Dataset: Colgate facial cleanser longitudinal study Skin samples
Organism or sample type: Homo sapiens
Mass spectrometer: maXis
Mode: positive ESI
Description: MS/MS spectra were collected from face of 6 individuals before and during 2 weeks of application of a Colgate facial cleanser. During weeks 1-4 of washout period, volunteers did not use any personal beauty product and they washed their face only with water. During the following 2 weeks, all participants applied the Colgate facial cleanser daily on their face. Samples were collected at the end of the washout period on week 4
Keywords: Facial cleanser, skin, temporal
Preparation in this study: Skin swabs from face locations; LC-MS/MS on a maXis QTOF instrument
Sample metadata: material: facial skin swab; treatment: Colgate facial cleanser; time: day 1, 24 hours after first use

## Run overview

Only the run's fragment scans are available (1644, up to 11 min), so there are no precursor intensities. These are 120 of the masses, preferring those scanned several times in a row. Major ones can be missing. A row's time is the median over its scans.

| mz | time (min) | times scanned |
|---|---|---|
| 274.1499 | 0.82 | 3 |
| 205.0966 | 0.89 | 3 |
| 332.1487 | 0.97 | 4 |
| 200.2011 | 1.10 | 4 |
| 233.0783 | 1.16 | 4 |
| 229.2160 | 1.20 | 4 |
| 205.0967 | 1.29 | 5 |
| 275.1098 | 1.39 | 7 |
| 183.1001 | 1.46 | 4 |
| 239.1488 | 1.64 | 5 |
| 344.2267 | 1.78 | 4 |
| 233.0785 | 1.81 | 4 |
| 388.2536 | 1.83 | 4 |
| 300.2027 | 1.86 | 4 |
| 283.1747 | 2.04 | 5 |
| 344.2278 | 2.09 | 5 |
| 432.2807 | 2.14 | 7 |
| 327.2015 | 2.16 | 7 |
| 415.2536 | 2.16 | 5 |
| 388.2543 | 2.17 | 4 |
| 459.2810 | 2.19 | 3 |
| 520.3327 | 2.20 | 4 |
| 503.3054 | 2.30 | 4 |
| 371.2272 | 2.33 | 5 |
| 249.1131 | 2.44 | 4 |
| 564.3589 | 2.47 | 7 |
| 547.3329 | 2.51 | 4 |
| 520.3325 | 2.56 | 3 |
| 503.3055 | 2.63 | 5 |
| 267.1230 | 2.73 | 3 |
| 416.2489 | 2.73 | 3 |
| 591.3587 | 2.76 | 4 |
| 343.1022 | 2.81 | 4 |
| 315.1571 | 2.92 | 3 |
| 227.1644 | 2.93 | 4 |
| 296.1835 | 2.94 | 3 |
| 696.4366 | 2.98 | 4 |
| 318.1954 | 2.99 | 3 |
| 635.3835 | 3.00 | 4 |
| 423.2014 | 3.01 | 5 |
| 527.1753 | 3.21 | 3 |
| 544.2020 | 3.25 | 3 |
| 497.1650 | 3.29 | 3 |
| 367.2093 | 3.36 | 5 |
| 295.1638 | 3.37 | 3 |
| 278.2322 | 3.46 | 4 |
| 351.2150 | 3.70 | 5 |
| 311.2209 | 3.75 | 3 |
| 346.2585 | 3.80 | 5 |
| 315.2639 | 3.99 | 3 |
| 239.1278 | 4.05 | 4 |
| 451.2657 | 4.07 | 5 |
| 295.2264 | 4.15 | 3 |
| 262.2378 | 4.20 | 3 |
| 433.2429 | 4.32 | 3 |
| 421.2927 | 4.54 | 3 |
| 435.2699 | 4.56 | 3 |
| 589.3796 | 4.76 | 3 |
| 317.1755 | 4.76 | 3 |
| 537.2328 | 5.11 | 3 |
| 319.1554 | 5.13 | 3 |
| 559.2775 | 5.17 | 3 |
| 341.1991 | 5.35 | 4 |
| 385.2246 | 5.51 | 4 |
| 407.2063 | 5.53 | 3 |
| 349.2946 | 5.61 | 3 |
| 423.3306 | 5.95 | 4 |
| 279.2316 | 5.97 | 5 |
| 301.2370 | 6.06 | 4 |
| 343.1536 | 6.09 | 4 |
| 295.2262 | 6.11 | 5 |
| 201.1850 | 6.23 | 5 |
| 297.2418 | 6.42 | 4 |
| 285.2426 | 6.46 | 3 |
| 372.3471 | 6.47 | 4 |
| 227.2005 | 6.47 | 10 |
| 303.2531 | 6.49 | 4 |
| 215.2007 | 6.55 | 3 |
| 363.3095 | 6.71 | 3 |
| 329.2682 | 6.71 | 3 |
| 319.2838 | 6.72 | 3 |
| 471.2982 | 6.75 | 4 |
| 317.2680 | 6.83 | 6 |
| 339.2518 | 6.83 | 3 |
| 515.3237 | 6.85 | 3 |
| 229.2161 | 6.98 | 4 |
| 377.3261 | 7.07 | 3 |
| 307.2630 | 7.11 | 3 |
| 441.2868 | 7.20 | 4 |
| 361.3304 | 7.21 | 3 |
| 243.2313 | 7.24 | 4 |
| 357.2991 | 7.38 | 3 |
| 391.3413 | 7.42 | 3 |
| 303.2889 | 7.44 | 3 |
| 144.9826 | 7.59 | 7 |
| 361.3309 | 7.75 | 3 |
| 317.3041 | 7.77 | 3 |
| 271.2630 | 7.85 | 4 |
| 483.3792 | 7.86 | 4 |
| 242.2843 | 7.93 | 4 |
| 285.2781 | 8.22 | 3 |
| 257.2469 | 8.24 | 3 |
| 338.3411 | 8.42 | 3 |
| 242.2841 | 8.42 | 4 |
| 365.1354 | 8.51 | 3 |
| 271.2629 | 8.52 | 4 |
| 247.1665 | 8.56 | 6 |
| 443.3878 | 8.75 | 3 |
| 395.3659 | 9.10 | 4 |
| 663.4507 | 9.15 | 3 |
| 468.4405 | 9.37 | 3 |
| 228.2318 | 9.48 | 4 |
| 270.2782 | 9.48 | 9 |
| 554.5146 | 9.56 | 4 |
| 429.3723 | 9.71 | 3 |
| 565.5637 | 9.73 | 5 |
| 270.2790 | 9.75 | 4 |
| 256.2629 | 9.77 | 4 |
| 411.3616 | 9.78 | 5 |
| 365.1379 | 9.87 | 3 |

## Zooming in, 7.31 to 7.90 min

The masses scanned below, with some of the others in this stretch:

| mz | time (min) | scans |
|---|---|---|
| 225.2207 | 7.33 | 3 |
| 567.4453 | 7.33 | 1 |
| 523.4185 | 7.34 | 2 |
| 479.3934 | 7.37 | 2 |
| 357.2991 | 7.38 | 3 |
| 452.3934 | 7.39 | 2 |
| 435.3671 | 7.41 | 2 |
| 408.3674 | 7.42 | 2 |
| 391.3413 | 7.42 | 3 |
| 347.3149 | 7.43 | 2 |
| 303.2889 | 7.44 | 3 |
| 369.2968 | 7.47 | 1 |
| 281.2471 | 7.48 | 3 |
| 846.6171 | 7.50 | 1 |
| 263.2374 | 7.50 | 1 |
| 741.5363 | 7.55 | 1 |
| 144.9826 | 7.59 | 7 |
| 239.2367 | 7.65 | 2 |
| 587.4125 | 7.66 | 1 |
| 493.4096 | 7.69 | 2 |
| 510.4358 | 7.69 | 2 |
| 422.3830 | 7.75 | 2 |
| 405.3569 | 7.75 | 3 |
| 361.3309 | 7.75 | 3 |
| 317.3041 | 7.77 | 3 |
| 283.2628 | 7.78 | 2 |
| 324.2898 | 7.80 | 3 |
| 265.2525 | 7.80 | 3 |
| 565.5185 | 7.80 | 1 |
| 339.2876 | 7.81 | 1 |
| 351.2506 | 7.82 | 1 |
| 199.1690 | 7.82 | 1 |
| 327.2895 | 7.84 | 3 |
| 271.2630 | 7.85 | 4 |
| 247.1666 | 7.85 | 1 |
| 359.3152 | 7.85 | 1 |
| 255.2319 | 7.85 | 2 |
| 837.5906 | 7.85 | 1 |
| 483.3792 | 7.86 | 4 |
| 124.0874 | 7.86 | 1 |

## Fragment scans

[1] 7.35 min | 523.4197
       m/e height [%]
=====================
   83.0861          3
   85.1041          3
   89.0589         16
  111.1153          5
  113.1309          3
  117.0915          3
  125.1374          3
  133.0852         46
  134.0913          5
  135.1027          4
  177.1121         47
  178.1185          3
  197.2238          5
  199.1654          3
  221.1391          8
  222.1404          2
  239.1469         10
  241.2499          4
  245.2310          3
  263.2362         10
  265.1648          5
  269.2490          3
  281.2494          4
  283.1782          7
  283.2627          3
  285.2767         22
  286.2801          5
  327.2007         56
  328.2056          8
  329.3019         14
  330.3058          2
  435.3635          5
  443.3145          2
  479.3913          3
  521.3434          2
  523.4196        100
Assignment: Likely formula C28H58O8 ([M+H]+, ion C28H59O8+). Confidence 0.93. Likely class: Organooxygen compounds.
Possible structures for C28H58O8 [M+H]+ (probability): CCCCCCCCCCCCCCOCCOCCOCCOCCOCCOCCOCCO 0.45; not listed 0.55
Fragment ions: 83.0861: C6H11+; 117.0915: C6H13O2+; 135.1027: C6H15O3+; 263.2362: C18H31O+; 265.1648: C12H25O6+; 269.2490: C17H33O2+; 281.2494: C18H33O2+; 283.1782: C12H27O7+; 283.2627: C18H35O2+; 327.2007: C14H31O8+; 523.4196: C28H59O8+ (precursor)

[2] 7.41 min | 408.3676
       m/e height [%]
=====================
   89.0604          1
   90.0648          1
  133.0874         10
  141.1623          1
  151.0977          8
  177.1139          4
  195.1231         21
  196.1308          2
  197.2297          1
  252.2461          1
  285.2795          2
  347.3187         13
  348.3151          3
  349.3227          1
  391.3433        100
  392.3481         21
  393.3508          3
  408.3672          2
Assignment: Tentatively 2-[2-[2-(2-tetradecoxyethoxy)ethoxy]ethoxy]ethanol, CCCCCCCCCCCCCCOCCOCCOCCOCCO or a related isomer (C22H46O5, [M+NH4]+). Confidence 0.62.
Fragment ions: 151.0977: C6H15O4+; 195.1231: C8H19O5+; 347.3187: C20H43O4+ (C2H7NO lost); 391.3433: C22H47O5+ (NH3 lost); 408.3672: C22H50NO5+ (precursor)

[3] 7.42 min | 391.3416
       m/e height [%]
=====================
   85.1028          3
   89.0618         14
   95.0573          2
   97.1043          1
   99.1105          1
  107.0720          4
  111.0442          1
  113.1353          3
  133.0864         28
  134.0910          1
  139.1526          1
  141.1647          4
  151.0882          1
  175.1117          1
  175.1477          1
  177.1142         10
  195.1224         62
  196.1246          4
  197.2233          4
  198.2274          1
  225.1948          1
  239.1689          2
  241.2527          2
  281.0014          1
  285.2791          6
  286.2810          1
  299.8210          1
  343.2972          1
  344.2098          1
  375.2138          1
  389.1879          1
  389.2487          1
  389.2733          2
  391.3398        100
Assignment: Elutes with scan 2, and the two masses fit one molecule, C22H46O5, as [M+NH4]+ there and [M+H]+ here. That would make the ion C22H47O5+.
Possible structures for C22H46O5 [M+H]+ (probability): 2-[2-[2-(2-tetradecoxyethoxy)ethoxy]ethoxy]ethanol, CCCCCCCCCCCCCCOCCOCCOCCOCCO 0.48; not listed 0.52
Fragment ions: 85.1028: C6H13+; 107.0720: C4H11O3+; 141.1647: C10H21+; 195.1224: C8H19O5+; 285.2791: C18H37O2+; 391.3398: C22H47O5+ (precursor)

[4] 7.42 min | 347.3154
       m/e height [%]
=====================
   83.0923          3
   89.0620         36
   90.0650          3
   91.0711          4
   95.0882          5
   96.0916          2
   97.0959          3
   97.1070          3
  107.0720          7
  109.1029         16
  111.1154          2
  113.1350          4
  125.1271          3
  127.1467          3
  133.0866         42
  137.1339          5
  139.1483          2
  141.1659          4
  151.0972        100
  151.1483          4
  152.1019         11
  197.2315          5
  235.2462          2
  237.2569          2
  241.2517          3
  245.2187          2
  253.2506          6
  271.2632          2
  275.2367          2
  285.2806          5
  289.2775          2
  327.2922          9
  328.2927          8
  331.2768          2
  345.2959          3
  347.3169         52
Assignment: Likely formula C20H42O4 ([M+H]+, ion C20H43O4+). Confidence 0.97.
Possible structures for C20H42O4 [M+H]+ (probability): 2-[2-(2-tetradecoxyethoxy)ethoxy]ethanol, CCCCCCCCCCCCCCOCCOCCOCCO 0.61; not listed 0.39
Fragment ions: 107.0720: C4H11O3+; 109.1029: C8H13+; 137.1339: C10H17+; 151.0972: C6H15O4+; 151.1483: C11H19+; 285.2806: C18H37O2+ (C2H6O2 lost); 347.3169: C20H43O4+ (precursor)

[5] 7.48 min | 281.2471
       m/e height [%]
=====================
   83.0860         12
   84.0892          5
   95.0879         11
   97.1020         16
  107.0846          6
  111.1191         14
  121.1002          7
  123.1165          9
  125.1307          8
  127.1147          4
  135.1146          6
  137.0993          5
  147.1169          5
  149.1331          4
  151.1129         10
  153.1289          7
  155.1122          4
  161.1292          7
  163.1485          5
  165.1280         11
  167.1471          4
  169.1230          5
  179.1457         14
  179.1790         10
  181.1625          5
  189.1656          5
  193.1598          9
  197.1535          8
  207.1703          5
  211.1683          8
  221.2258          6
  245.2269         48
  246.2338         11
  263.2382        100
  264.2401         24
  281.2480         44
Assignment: Ion formula C18H33O2+; adduct and structure open. Confidence 1.00.
Fragment ions: 83.0860: C6H11+; 97.1020: C7H13+; 123.1165: C9H15+; 147.1169: C11H15+; 149.1331: C11H17+; 151.1129: C10H15O+; 153.1289: C10H17O+; 163.1485: C12H19+; 165.1280: C11H17O+; 169.1230: C10H17O2+; 179.1790: C13H23+; 193.1598: C13H21O+ (C5H12O lost); 197.1535: C12H21O2+ (C6H12 lost); 221.2258: C16H29+ (C2H4O2 lost); 245.2269: C18H29+ (2 H2O lost); 263.2382: C18H31O+ (H2O lost); 281.2480: C18H33O2+ (precursor)

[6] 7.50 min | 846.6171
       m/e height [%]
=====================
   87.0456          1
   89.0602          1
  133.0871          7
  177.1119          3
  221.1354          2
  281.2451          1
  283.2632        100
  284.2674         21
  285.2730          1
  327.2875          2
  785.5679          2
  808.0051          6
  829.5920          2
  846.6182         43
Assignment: [M+NH4]+ of C42H84O15; probably CCCCCCCCCCCCCCCC(=O)OCCOCCOCCOCCOCCOCCOCCOCCOCCOCCOCCOCCOCCO or a near isomer. Confidence 0.73. Likely class: Fatty Acyls.
Fragment ions: 133.0871: C6H13O3+; 283.2632: C18H35O2+; 846.6182: C42H88NO15+ (precursor)

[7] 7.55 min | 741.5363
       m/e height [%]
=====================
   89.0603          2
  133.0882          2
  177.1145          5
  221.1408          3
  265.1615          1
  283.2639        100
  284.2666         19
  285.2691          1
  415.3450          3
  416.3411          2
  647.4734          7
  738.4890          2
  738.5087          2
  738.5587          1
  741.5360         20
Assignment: [M+H]+ of C38H76O13; probably CCCCCCCCCCCCCCCC(=O)OCCOCCOCCOCCOCCOCCOCCOCCOCCOCCOCCO or a near isomer. Confidence 0.72.
Fragment ions: 283.2639: C18H35O2+; 647.4734: C35H67O10+; 741.5360: C38H77O13+ (precursor)

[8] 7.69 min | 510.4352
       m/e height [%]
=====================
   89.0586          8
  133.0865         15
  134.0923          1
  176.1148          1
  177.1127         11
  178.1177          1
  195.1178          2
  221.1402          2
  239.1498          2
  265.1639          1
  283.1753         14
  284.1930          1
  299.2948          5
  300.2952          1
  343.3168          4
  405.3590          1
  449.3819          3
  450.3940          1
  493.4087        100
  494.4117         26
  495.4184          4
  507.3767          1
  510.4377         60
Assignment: Tentatively CCCCCCCCCCCCCCCOCCOCCOCCOCCOCCOCCO or a related isomer (C27H56O7, [M+NH4]+). Confidence 0.63.
Fragment ions: 283.1753: C12H27O7+; 493.4087: C27H57O7+ (NH3 lost); 510.4377: C27H60NO7+ (precursor)

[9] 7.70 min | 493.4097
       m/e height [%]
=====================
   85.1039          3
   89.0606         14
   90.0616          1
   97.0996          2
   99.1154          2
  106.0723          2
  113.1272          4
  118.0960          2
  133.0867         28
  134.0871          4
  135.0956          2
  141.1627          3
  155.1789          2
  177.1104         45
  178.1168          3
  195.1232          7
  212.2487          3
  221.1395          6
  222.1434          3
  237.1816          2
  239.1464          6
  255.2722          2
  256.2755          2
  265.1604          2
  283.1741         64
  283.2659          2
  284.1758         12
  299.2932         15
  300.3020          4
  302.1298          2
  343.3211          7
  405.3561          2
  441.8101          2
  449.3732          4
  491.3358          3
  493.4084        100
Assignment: Appears at about the same time as scan 8, and the two masses fit one molecule, C27H56O7, as [M+NH4]+ there and [M+H]+ here. That would make the ion C27H57O7+.
Possible structures for C27H56O7 [M+H]+ (probability): CCCCCCCCCCCCCCCOCCOCCOCCOCCOCCOCCO 0.45; CC(C)CCCC(C)CCCC(C)CCOCCOCCOCCOCCOCCOCCO 0.04; not listed 0.51
Fragment ions: 195.1232: C8H19O5+; 283.1741: C12H27O7+; 299.2932: C19H39O2+; 343.3211: C21H43O3+; 493.4084: C27H57O7+ (precursor)

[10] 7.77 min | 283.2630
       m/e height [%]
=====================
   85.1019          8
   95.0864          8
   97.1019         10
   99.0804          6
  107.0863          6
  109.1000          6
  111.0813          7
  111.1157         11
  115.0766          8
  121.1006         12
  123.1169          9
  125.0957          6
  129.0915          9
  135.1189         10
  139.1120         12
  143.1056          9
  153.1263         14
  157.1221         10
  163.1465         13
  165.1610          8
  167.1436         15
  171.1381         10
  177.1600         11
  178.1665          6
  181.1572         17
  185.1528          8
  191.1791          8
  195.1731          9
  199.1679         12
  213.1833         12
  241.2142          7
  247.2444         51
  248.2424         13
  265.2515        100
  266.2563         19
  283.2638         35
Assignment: Ion formula C18H35O2+; adduct and structure open. Confidence 1.00.
Fragment ions: 85.1019: C6H13+; 95.0864: C7H11+; 97.1019: C7H13+; 99.0804: C6H11O+; 107.0863: C8H11+; 111.0813: C7H11O+; 115.0766: C6H11O2+; 121.1006: C9H13+; 123.1169: C9H15+; 125.0957: C8H13O+; 129.0915: C7H13O2+; 139.1120: C9H15O+; 157.1221: C9H17O2+; 167.1436: C11H19O+; 171.1381: C10H19O2+; 185.1528: C11H21O2+ (C7H14 lost); 247.2444: C18H31+ (2 H2O lost); 265.2515: C18H33O+ (H2O lost); 283.2638: C18H35O2+ (precursor)

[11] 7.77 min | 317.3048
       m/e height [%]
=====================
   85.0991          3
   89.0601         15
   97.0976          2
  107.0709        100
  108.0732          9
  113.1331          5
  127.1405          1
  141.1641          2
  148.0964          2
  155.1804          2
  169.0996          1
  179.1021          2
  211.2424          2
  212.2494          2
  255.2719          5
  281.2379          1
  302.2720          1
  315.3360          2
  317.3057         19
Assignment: Likely formula C19H40O3 ([M+H]+, ion C19H41O3+). Confidence 0.97.
Possible structures for C19H40O3 [M+H]+ (probability): 2-(2-pentadecoxyethoxy)ethanol, CCCCCCCCCCCCCCCOCCOCCO 0.50; 2-[2-(3,7,11-trimethyldodecoxy)ethoxy]ethanol, CC(C)CCCC(C)CCCC(C)CCOCCOCCO 0.04; not listed 0.46
Fragment ions: 107.0709: C4H11O3+; 113.1331: C8H17+; 317.3057: C19H41O3+ (precursor)

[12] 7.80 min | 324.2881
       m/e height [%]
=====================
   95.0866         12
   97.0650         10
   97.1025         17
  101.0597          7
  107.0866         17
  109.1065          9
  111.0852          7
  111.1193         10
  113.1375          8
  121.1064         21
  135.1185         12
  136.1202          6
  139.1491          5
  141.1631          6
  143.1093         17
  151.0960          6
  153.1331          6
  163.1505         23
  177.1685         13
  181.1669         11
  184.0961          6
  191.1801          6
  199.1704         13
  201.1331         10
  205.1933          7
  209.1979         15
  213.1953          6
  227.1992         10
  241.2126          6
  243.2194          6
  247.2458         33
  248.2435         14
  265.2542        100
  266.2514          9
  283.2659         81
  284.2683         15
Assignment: Ion formula C20H38NO2+; adduct and structure open. This scan alone may not settle the call. Confidence 0.97.
Fragment ions: 95.0866: C7H11+; 97.0650: C6H9O+; 97.1025: C7H13+; 101.0597: C5H9O2+; 107.0866: C8H11+; 135.1185: C10H15+; 139.1491: C10H19+; 141.1631: C10H21+; 191.1801: C14H23+; 199.1704: C12H23O2+; 265.2542: C18H33O+ (C2H5NO lost); 283.2659: C18H35O2+ (C2H3N lost)

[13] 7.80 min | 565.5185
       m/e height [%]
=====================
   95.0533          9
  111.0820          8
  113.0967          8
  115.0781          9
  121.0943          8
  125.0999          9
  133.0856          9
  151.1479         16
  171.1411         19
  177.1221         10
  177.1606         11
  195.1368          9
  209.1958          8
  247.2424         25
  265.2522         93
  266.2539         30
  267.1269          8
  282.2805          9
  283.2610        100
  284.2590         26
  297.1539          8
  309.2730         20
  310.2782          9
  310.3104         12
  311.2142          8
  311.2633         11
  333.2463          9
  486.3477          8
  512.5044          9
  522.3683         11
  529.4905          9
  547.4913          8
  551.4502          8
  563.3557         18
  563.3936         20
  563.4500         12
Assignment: Ion formula C36H69O4+; adduct and structure open.

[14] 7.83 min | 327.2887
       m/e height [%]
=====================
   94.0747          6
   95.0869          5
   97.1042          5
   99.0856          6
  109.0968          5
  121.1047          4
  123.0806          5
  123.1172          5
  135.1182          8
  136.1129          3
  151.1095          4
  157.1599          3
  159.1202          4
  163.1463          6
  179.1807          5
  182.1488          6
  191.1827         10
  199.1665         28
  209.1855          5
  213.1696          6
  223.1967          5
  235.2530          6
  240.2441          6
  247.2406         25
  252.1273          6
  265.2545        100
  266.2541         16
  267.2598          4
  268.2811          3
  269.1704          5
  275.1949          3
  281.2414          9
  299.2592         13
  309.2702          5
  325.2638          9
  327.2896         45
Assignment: Likely formula C20H38O3 ([M+H]+, ion C20H39O3+). Confidence 0.84.
Fragment ions: 95.0869: C7H11+; 123.0806: C8H11O+; 123.1172: C9H15+; 135.1182: C10H15+; 179.1807: C13H23+; 265.2545: C18H33O+ (C2H6O2 lost); 299.2592: C18H35O3+ (C2H4 lost); 327.2896: C20H39O3+ (precursor)

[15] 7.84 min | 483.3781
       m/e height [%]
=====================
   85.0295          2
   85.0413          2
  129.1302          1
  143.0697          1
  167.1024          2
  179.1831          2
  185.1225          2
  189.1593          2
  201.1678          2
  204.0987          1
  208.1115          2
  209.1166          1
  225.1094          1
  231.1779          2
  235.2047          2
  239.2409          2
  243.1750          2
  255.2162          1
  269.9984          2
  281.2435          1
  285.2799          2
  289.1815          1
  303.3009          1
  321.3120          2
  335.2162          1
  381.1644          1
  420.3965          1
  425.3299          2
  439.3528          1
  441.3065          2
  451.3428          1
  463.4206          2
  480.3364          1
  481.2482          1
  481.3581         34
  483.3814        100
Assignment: Tentative composition C30H52NaO3+. This scan alone may not settle the call.

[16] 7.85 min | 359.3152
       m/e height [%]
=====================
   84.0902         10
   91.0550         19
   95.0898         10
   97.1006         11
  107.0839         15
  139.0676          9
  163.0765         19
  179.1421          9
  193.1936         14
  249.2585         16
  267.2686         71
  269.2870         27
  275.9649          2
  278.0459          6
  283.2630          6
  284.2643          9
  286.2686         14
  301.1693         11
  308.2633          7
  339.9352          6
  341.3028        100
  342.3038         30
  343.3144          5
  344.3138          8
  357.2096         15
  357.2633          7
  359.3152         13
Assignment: Likely formula C21H42O4 ([M+H]+, ion C21H43O4+).

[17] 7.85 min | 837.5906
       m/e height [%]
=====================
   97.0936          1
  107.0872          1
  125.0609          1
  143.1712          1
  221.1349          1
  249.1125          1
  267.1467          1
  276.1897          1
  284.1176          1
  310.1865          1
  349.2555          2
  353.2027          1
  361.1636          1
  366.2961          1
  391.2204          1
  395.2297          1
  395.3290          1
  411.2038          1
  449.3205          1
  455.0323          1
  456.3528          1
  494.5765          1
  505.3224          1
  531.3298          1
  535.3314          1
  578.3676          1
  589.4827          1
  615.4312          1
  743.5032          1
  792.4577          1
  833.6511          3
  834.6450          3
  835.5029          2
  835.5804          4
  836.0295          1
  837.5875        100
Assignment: Tentative composition C42H86NaO14+. Another ion of the same compound would help confirm this.

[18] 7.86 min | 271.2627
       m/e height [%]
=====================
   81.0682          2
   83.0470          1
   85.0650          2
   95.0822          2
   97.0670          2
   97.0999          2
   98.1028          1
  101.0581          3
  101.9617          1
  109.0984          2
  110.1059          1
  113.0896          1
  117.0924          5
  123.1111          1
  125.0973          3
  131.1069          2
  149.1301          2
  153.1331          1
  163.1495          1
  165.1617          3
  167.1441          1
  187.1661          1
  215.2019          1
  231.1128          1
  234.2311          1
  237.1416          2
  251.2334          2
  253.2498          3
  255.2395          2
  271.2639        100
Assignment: Ion formula C17H35O2+; adduct and structure open.

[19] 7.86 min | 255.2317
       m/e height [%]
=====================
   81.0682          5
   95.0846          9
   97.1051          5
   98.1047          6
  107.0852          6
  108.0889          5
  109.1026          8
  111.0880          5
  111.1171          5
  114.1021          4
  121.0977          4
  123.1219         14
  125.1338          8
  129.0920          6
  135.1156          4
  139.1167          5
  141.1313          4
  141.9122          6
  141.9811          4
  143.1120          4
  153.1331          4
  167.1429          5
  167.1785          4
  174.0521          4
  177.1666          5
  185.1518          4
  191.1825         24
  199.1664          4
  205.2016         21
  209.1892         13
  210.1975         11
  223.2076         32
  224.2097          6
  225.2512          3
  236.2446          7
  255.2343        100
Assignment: Ion formula C16H31O2+; adduct and structure open. This scan alone may not settle the call.

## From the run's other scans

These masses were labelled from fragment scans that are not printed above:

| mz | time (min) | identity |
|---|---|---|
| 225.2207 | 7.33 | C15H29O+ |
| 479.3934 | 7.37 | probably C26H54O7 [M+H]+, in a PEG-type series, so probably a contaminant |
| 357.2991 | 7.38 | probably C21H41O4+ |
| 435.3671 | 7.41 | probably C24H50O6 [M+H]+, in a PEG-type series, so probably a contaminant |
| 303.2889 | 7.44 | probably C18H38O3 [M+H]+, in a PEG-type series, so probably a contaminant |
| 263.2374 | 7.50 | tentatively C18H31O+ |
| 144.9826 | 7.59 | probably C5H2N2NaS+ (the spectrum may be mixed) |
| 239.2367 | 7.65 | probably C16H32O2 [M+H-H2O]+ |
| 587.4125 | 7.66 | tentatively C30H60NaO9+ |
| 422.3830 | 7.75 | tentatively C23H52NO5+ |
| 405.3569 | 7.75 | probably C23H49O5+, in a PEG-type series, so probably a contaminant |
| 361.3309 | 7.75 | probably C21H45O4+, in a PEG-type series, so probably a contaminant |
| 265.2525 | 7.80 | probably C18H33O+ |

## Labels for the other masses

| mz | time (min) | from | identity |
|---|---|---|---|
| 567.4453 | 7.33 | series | probably an ethoxylated polymer, one of a series with steps of C2H4O |
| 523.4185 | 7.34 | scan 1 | probably C28H58O8 [M+H]+, in a PEG-type series, so probably a contaminant |
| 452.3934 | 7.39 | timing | probably [M+NH4]+ of the molecule that gives 435.3671 (C24H50O6), in a PEG-type series, so probably a contaminant |
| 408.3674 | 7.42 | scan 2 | tentatively 2-[2-[2-(2-tetradecoxyethoxy)ethoxy]ethoxy]ethanol or an isomer, C22H46O5 [M+NH4]+, usually a lab contaminant |
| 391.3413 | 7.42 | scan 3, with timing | probably [M+H]+ of the molecule that gives 408.3674 (C22H46O5), usually a lab contaminant |
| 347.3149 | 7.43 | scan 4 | probably C20H42O4 [M+H]+, in a PEG-type series, so probably a contaminant |
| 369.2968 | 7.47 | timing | probably [M+Na]+ of the molecule that gives 347.3149 (C20H42O4), in a PEG-type series, so probably a contaminant |
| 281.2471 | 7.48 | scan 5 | C18H33O2+ |
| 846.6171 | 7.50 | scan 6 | likely CCCCCCCCCCCCCCCC(=O)OCCOCCOCCOCCOCCOCCOCCOCCOCCOCCOCCOCCOCCO or an isomer, C42H84O15 [M+NH4]+, usually a lab contaminant |
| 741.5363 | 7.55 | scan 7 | likely CCCCCCCCCCCCCCCC(=O)OCCOCCOCCOCCOCCOCCOCCOCCOCCOCCOCCO or an isomer, C38H76O13 [M+H]+, usually a lab contaminant |
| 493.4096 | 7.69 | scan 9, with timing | probably [M+H]+ of the molecule that gives 510.4358 (tentatively CCCCCCCCCCCCCCCOCCOCCOCCOCCOCCOCCO or an isomer), usually a lab contaminant |
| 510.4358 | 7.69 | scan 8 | tentatively CCCCCCCCCCCCCCCOCCOCCOCCOCCOCCOCCO or an isomer, C27H56O7 [M+NH4]+, usually a lab contaminant |
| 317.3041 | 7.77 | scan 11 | probably C19H40O3 [M+H]+, in a PEG-type series, so probably a contaminant |
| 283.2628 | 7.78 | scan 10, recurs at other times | C18H35O2+ (perhaps background, or a peak's tail) |
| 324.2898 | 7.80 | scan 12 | probably C20H38NO2+ |
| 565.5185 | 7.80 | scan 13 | probably C36H69O4+ |
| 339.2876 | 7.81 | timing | probably [M+Na]+ of the molecule that gives 317.3041 (C19H40O3), in a PEG-type series, so probably a contaminant |
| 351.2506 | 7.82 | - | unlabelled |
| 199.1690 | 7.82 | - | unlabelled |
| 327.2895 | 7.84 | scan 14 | probably C20H38O3 [M+H]+ |
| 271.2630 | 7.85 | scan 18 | probably C17H35O2+ |
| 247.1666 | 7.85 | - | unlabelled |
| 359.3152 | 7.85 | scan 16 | probably C21H42O4 [M+H]+ |
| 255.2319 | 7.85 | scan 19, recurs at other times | probably C16H31O2+ (perhaps background, or a peak's tail) |
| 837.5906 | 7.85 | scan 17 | tentatively C42H86NaO14+ |
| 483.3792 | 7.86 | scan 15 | tentatively C30H52NaO3+ |
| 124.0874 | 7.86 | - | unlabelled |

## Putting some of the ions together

- At 7.41 min, 2 masses probably come from one molecule, C24H50O6, in a PEG-type series, so probably a contaminant: 435.3671 [M+H]+ and 452.3934 [M+NH4]+.
- At 7.42 min, 2 masses probably come from one molecule, tentatively 2-[2-[2-(2-tetradecoxyethoxy)ethoxy]ethoxy]ethanol or an isomer (C22H46O5), usually a lab contaminant: 408.3674 [M+NH4]+ and 391.3413 [M+H]+.
- At 7.43 min, 2 masses probably come from one molecule, C20H42O4, in a PEG-type series, so probably a contaminant: 347.3149 [M+H]+ and 369.2968 [M+Na]+.
- At 7.69 min, 2 masses probably come from one molecule, tentatively CCCCCCCCCCCCCCCOCCOCCOCCOCCOCCOCCO or an isomer (C27H56O7), usually a lab contaminant: 510.4358 [M+NH4]+ and 493.4096 [M+H]+.
- At 7.77 min, 2 masses probably come from one molecule, C19H40O3, in a PEG-type series, so probably a contaminant: 317.3041 [M+H]+ and 339.2876 [M+Na]+.